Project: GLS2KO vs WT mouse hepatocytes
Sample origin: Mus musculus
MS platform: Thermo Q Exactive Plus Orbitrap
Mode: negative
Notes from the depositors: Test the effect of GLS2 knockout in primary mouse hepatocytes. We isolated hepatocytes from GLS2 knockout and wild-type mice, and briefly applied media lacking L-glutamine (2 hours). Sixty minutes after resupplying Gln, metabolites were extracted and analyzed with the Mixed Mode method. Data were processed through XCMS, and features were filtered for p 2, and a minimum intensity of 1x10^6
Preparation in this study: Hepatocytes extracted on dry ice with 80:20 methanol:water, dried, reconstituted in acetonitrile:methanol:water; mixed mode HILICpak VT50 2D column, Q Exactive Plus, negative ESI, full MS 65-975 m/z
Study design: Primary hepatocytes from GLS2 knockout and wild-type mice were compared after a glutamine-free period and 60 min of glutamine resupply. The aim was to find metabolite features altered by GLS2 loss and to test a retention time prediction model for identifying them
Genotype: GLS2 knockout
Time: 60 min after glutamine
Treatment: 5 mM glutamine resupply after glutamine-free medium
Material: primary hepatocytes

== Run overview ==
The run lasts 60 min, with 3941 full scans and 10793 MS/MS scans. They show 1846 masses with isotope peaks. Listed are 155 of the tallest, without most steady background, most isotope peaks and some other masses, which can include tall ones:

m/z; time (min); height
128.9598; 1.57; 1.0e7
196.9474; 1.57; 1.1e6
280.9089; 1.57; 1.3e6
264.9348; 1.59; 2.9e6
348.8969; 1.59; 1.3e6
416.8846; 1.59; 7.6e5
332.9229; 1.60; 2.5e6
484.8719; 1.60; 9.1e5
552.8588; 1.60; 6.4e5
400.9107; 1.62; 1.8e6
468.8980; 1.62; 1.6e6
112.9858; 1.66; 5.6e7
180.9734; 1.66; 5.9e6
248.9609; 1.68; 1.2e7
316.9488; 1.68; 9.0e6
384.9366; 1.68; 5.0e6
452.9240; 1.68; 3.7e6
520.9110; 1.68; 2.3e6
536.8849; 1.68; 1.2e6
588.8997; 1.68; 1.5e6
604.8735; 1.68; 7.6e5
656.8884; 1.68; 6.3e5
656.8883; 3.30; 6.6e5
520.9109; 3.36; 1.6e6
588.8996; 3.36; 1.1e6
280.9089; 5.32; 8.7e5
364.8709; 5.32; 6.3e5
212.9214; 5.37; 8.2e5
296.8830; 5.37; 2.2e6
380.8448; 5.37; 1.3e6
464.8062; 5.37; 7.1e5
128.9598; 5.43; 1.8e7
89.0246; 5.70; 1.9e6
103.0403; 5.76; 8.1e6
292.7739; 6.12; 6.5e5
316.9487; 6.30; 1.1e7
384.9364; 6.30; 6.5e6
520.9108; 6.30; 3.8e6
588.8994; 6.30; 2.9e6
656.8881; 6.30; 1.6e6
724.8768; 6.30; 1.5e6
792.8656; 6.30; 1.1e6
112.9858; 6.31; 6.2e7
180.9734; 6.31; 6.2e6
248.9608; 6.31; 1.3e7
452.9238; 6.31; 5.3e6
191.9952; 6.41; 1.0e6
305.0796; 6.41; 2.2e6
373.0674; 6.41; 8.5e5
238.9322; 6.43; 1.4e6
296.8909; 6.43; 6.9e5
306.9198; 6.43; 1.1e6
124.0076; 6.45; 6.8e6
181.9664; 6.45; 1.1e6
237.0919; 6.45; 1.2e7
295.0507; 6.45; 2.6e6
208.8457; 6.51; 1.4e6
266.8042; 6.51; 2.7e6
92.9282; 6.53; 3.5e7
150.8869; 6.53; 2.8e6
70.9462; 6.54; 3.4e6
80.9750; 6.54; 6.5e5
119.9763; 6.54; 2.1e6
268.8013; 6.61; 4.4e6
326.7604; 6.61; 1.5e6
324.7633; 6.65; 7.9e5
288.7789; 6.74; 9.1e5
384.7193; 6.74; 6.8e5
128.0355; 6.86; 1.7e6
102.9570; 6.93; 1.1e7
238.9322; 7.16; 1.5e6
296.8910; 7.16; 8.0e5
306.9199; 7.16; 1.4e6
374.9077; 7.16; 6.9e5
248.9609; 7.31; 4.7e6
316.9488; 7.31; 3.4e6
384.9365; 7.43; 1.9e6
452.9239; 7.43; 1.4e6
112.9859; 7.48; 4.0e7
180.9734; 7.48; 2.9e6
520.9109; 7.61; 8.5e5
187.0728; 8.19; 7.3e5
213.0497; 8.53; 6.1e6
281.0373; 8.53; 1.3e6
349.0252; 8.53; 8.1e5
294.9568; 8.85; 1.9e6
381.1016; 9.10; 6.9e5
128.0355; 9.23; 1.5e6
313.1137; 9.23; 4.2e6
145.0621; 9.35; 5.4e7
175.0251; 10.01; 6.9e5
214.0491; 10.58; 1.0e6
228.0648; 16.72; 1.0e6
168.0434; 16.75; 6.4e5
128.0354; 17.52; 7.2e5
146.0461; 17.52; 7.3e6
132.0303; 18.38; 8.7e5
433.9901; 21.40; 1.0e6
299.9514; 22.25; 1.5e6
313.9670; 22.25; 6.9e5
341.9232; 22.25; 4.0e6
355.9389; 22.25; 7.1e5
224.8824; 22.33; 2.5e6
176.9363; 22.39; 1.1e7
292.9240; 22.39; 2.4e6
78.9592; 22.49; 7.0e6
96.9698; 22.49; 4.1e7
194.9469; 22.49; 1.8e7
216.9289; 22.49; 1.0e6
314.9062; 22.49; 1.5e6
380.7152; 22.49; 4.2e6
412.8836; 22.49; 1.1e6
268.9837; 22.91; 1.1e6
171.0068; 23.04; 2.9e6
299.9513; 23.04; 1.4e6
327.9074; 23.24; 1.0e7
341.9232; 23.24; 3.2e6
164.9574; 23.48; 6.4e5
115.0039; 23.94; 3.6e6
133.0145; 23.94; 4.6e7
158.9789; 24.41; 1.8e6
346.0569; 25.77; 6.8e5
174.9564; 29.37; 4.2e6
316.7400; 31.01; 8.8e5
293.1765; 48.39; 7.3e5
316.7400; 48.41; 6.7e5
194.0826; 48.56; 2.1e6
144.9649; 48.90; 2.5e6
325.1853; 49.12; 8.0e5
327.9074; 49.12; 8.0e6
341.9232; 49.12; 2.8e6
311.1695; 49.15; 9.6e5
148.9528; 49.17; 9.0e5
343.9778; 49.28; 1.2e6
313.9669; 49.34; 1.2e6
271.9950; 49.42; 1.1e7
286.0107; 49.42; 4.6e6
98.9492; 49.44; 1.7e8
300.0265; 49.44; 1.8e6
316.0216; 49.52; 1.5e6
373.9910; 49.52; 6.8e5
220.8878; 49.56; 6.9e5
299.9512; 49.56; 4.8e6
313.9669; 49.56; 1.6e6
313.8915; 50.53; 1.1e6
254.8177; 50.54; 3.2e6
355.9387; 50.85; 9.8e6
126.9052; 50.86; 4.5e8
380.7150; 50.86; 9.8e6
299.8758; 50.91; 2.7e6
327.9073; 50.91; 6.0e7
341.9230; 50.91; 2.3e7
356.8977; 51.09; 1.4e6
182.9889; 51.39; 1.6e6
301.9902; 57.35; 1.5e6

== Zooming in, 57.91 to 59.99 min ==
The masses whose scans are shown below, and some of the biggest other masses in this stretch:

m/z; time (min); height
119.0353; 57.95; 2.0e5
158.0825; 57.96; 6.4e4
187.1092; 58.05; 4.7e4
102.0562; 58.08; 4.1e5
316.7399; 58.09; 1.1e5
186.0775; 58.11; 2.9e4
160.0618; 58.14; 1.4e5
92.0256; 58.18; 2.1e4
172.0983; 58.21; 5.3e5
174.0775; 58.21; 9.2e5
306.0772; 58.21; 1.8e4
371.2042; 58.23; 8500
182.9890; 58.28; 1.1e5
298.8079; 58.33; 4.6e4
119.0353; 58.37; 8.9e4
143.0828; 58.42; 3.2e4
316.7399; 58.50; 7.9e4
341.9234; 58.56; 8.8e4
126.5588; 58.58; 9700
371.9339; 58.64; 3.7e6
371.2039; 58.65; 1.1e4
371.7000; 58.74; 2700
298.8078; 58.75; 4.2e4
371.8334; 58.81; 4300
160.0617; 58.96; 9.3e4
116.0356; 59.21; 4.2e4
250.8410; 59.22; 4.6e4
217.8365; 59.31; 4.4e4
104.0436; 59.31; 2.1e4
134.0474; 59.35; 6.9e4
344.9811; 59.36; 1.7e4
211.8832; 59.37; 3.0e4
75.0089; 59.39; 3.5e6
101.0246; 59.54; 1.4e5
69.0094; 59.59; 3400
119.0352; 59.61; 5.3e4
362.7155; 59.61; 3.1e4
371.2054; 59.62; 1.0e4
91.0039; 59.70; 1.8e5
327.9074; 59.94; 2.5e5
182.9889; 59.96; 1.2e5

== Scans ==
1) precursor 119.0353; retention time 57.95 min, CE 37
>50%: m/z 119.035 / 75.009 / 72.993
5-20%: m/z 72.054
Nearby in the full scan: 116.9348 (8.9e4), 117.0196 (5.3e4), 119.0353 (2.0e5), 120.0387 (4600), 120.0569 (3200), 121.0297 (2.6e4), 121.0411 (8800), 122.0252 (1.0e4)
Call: The ion is C4H7O4-. Confidence 1.00.

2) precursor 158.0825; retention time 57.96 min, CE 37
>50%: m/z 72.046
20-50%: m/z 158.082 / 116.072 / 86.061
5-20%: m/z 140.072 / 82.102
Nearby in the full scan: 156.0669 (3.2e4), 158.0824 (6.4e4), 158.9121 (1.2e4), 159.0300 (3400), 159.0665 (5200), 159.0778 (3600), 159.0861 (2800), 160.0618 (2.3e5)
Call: C7H12NO3-; most likely C7H13NO3 as [M-H]-. No structure assigned. Confidence 0.98.

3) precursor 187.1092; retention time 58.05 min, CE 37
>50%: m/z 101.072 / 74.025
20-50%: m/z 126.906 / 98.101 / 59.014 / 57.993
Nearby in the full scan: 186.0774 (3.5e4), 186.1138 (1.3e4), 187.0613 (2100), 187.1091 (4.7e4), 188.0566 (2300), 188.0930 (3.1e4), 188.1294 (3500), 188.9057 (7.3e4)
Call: C8H15N2O3-; most likely C8H16N2O3 as [M-H]-. No structure assigned. Confidence 0.99.

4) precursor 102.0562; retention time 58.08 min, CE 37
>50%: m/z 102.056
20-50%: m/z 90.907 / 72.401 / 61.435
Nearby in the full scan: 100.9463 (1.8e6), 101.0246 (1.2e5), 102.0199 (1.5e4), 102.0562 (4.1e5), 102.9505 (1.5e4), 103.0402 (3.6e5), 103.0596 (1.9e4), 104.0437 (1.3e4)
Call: The ion is C4H8NO2-. Possibly formed in the source.

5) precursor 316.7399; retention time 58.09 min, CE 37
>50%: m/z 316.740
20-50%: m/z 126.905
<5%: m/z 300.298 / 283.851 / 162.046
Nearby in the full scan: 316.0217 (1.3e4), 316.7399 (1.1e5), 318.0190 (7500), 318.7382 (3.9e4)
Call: Reads as inorganic or metal-containing ion. Confidence 0.65.

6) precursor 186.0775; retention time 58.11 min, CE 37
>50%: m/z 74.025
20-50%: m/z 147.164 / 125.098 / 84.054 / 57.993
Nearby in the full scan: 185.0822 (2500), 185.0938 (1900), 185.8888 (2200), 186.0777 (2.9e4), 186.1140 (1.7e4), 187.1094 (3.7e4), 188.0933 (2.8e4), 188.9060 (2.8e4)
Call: C8H12NO4-; most likely C8H13NO4 as [M-H]-. No structure assigned. Confidence 0.81. Likely class: Carboxylic acids and derivatives.
Ranked candidates for C8H13NO4 [M-H]-: 15% CC1C(C(=O)O)C1(C)OC(=O)CN; 85% something else

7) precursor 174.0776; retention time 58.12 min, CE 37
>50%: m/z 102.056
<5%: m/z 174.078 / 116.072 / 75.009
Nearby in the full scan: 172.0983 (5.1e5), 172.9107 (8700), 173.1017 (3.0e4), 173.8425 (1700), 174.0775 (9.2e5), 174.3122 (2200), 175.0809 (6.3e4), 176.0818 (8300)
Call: C7H12NO4-; most likely C7H13NO4 as [M-H]-. No structure assigned. Confidence 0.98.

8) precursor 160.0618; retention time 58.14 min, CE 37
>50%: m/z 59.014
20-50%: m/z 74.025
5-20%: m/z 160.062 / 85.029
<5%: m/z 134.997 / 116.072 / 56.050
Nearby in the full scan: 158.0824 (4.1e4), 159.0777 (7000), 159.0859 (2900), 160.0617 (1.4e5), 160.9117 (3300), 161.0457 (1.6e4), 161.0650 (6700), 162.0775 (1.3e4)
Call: C6H10NO4-; most likely C6H11NO4 as [M-H]-. No structure assigned. Confidence 0.98.
Ranked candidates for C6H11NO4 [M-H]-: 26% 4-[acetyl(hydroxy)amino]butanoic acid, CC(=O)N(O)CCCC(=O)O; 74% something else

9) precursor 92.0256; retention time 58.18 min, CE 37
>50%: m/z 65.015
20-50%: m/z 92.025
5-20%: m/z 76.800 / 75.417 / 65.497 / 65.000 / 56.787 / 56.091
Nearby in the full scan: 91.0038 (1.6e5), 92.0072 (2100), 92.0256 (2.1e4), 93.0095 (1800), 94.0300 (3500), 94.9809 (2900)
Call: Mass differences fit HCN to 65.015. C4H2N3-; most likely C4H3N3 as [M-H]-. No structure assigned. This scan alone may not settle the call. Confidence 0.93.
Ranked candidates for C4H3N3 [M-H]-: 43% 2-(aminomethylidene)propanedinitrile, N#CC(C#N)=CN; 4% 2-aminobut-2-enedinitrile, N#CC=C(N)C#N; 3% 1H-pyrazole-4-carbonitrile, N#Cc1cn[nH]c1; 50% something else

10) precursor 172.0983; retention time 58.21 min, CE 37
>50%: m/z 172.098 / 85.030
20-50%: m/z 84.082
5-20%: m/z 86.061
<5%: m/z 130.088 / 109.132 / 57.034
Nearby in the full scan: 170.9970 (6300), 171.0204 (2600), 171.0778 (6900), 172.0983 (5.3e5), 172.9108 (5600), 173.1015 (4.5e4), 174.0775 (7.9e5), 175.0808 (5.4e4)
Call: C8H14NO3-; most likely C8H15NO3 as [M-H]-. No structure assigned. Confidence 0.99.
Ranked candidates for C8H15NO3 [M-H]-: 33% CC(C)(C(=O)O)N1CCOCC1; 67% something else

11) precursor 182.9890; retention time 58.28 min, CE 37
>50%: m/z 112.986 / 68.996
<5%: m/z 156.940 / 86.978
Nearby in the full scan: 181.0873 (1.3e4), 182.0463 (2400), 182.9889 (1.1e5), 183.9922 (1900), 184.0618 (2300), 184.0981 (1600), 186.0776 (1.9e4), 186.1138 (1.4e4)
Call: The ion is C3HF6O2-. Confidence 0.97.

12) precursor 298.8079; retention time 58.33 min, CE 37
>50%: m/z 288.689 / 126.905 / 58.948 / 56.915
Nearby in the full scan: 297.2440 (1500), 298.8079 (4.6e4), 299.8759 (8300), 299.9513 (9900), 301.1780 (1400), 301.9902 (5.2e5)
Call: Reads as inorganic or metal-containing ion. Confidence 0.65.

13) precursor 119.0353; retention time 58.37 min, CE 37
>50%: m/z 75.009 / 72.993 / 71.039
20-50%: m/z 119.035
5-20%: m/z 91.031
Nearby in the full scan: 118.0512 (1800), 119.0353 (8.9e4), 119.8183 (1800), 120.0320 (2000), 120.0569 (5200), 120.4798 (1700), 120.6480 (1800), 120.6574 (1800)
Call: Mass differences fit C2H6O to 72.993. The ion is C4H7O4-. Confidence 1.00.

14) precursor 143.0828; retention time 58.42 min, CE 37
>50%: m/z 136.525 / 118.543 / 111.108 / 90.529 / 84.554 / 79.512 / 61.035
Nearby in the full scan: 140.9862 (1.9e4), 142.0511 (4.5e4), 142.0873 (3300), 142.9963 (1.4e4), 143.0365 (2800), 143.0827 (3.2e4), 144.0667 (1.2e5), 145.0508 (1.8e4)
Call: The ion is C6H11N2O2-. This scan alone may not settle the call. Much of the strong signal is not assigned to this ion.

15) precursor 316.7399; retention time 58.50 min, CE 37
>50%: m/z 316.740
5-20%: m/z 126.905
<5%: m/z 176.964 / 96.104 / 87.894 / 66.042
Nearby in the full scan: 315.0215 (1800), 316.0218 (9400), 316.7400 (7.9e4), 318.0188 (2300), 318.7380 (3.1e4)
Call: Reads as inorganic or metal-containing ion. Confidence 0.65.

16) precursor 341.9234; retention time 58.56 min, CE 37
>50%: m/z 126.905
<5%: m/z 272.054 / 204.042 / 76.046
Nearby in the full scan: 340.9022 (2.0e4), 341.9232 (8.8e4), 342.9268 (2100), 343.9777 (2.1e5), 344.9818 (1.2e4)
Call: Reads as inorganic or metal-containing ion. Confidence 0.65.

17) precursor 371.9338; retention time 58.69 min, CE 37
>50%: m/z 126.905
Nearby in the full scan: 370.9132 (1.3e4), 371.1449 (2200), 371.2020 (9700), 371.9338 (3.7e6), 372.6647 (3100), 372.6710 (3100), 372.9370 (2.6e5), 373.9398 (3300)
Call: Reads as inorganic or metal-containing ion. Confidence 0.65.

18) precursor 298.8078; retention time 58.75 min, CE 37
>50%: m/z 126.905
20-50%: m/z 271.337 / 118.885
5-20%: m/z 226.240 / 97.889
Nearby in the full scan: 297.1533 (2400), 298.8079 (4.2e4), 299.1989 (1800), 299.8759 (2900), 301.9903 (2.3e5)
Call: Reads as inorganic or metal-containing ion. Confidence 0.65.

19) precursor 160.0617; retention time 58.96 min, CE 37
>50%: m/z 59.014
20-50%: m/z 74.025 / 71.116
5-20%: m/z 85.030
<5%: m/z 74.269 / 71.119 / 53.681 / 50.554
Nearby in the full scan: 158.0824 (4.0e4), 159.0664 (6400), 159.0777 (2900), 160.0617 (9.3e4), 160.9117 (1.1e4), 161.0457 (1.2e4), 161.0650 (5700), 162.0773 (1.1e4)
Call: The ion is C6H10NO4-. Confidence 1.00.

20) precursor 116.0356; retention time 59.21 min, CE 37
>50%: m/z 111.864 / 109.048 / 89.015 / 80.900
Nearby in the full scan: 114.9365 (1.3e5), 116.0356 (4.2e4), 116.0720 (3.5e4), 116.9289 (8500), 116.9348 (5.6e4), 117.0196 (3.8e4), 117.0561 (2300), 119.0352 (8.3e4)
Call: The ion is C4H6NO3-. Much of the strong signal is not assigned to this ion.

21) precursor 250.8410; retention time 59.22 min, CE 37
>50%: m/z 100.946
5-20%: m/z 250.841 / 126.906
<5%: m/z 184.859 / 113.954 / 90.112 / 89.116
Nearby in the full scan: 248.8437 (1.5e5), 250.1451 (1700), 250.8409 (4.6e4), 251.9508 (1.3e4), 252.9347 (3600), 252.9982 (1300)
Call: Reads as inorganic or metal-containing ion. Confidence 0.65.

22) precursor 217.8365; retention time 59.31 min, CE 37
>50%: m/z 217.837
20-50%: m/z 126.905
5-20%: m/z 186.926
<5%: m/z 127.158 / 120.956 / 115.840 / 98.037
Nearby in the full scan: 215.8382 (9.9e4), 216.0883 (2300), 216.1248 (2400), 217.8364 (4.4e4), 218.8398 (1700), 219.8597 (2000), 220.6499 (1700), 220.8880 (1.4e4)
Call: Reads as inorganic or metal-containing ion. Confidence 0.65.

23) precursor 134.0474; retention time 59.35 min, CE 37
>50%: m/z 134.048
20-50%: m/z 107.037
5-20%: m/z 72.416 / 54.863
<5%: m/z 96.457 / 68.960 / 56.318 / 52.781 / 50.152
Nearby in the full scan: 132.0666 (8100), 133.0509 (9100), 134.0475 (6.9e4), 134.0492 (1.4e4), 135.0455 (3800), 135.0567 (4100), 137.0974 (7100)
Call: Mass differences fit HCN to 107.037. The ion is C5H4N5-. This scan alone may not settle the call.

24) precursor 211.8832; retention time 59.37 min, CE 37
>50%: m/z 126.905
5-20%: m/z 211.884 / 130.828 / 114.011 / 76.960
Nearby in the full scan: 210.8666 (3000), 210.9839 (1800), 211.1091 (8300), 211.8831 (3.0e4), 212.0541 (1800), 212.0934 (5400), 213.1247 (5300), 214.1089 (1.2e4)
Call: Reads as inorganic or metal-containing ion. Confidence 0.65.

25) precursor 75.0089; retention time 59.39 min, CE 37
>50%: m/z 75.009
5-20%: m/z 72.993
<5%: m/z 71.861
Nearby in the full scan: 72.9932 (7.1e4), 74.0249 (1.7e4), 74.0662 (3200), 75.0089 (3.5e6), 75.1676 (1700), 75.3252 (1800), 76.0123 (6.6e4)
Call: The ion is C2H3O3-. Possibly formed in the source.

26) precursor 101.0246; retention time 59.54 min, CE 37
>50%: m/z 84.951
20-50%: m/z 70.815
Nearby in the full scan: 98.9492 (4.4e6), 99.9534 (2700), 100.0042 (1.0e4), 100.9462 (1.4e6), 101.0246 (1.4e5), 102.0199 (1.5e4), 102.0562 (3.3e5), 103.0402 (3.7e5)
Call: The ion is C4H5O3-. This ion alone may not settle the call. The spectrum may be mixed.

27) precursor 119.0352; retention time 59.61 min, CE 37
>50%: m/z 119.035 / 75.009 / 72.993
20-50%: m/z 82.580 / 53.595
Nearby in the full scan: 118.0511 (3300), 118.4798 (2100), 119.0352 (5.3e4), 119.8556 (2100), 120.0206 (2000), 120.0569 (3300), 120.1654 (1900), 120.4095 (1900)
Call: Mass differences fit C2H6O to 72.993. The ion is C4H7O4-. Confidence 1.00.

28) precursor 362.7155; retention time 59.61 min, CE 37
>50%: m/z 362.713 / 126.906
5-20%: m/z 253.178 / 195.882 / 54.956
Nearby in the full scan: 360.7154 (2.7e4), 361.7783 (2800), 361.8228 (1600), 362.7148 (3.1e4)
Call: Reads as inorganic or metal-containing ion. Confidence 0.65.

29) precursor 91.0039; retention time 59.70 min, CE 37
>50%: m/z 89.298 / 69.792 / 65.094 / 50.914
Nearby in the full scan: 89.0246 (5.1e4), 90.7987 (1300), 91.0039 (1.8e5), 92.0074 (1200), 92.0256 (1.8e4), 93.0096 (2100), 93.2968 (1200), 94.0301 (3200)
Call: Best ion formula, uncertain: C2H3O4-. This ion alone may not settle the call. Much of the strong signal is not assigned to this ion.

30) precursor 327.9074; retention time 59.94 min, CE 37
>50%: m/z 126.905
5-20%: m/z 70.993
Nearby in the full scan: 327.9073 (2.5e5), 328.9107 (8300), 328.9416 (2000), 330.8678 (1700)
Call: Reads as inorganic or metal-containing ion. Confidence 0.65.

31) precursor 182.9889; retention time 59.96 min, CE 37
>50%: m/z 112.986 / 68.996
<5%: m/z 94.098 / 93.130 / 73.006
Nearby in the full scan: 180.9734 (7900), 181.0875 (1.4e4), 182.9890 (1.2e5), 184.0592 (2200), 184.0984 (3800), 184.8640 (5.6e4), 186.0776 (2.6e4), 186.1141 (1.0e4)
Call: Best ion formula, uncertain: C3HF6O2-. Confidence 0.81.

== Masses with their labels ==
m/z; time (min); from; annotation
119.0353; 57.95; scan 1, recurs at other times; C4H7O4- (perhaps background, or a peak's tail)
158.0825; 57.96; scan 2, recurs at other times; probably C7H13NO3 [M-H]- (perhaps background, or a peak's tail)
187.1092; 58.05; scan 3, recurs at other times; probably C8H16N2O3 [M-H]- (perhaps background, or a peak's tail)
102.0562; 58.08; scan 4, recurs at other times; probably C4H8NO2- (perhaps background, or a peak's tail)
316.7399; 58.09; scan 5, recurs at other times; probably an inorganic or metal-containing ion (perhaps background, or a peak's tail)
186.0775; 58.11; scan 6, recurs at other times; probably C8H13NO4 [M-H]- (perhaps background, or a peak's tail)
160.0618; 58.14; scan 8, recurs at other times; probably C6H11NO4 [M-H]- (perhaps background, or a peak's tail)
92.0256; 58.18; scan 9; probably C4H3N3 [M-H]-
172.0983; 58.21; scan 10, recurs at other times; probably C8H15NO3 [M-H]- (perhaps background, or a peak's tail)
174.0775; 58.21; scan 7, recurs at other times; probably C7H13NO4 [M-H]- (perhaps background, or a peak's tail)
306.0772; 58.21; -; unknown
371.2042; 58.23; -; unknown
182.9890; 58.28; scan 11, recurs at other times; C3HF6O2- (perhaps background, or a peak's tail)
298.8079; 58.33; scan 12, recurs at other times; probably an inorganic or metal-containing ion (perhaps background, or a peak's tail)
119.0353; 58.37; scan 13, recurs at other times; C4H7O4- (perhaps background, or a peak's tail)
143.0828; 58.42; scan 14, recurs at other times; probably C6H11N2O2- (the spectrum may be mixed) (perhaps background, or a peak's tail)
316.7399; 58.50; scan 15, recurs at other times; probably an inorganic or metal-containing ion (perhaps background, or a peak's tail)
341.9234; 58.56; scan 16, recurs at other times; probably an inorganic or metal-containing ion (perhaps background, or a peak's tail)
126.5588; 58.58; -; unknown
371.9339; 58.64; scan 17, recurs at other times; probably an inorganic or metal-containing ion (perhaps background, or a peak's tail)
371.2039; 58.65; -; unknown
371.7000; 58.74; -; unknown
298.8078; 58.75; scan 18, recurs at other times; probably an inorganic or metal-containing ion (perhaps background, or a peak's tail)
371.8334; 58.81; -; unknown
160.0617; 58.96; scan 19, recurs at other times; C6H10NO4- (perhaps background, or a peak's tail)
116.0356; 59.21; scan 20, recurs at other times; probably C4H6NO3- (the spectrum may be mixed) (perhaps background, or a peak's tail)
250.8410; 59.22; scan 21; probably an inorganic or metal-containing ion
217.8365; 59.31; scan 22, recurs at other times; probably an inorganic or metal-containing ion (perhaps background, or a peak's tail)
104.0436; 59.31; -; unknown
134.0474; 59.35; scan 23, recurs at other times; probably C5H4N5- (perhaps background, or a peak's tail)
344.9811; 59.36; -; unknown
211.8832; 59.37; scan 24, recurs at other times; probably an inorganic or metal-containing ion (perhaps background, or a peak's tail)
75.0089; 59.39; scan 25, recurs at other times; probably C2H3O3- (perhaps background, or a peak's tail)
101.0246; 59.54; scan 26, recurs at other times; probably C4H5O3- (the spectrum may be mixed) (perhaps background, or a peak's tail)
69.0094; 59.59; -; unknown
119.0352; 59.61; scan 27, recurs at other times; C4H7O4- (perhaps background, or a peak's tail)
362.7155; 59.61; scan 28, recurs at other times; probably an inorganic or metal-containing ion (perhaps background, or a peak's tail)
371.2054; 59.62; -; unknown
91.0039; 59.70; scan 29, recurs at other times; tentatively C2H3O4- (the spectrum may be mixed) (perhaps background, or a peak's tail)
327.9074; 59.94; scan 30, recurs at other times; probably an inorganic or metal-containing ion (perhaps background, or a peak's tail)
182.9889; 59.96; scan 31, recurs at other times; tentatively C3HF6O2- (perhaps background, or a peak's tail)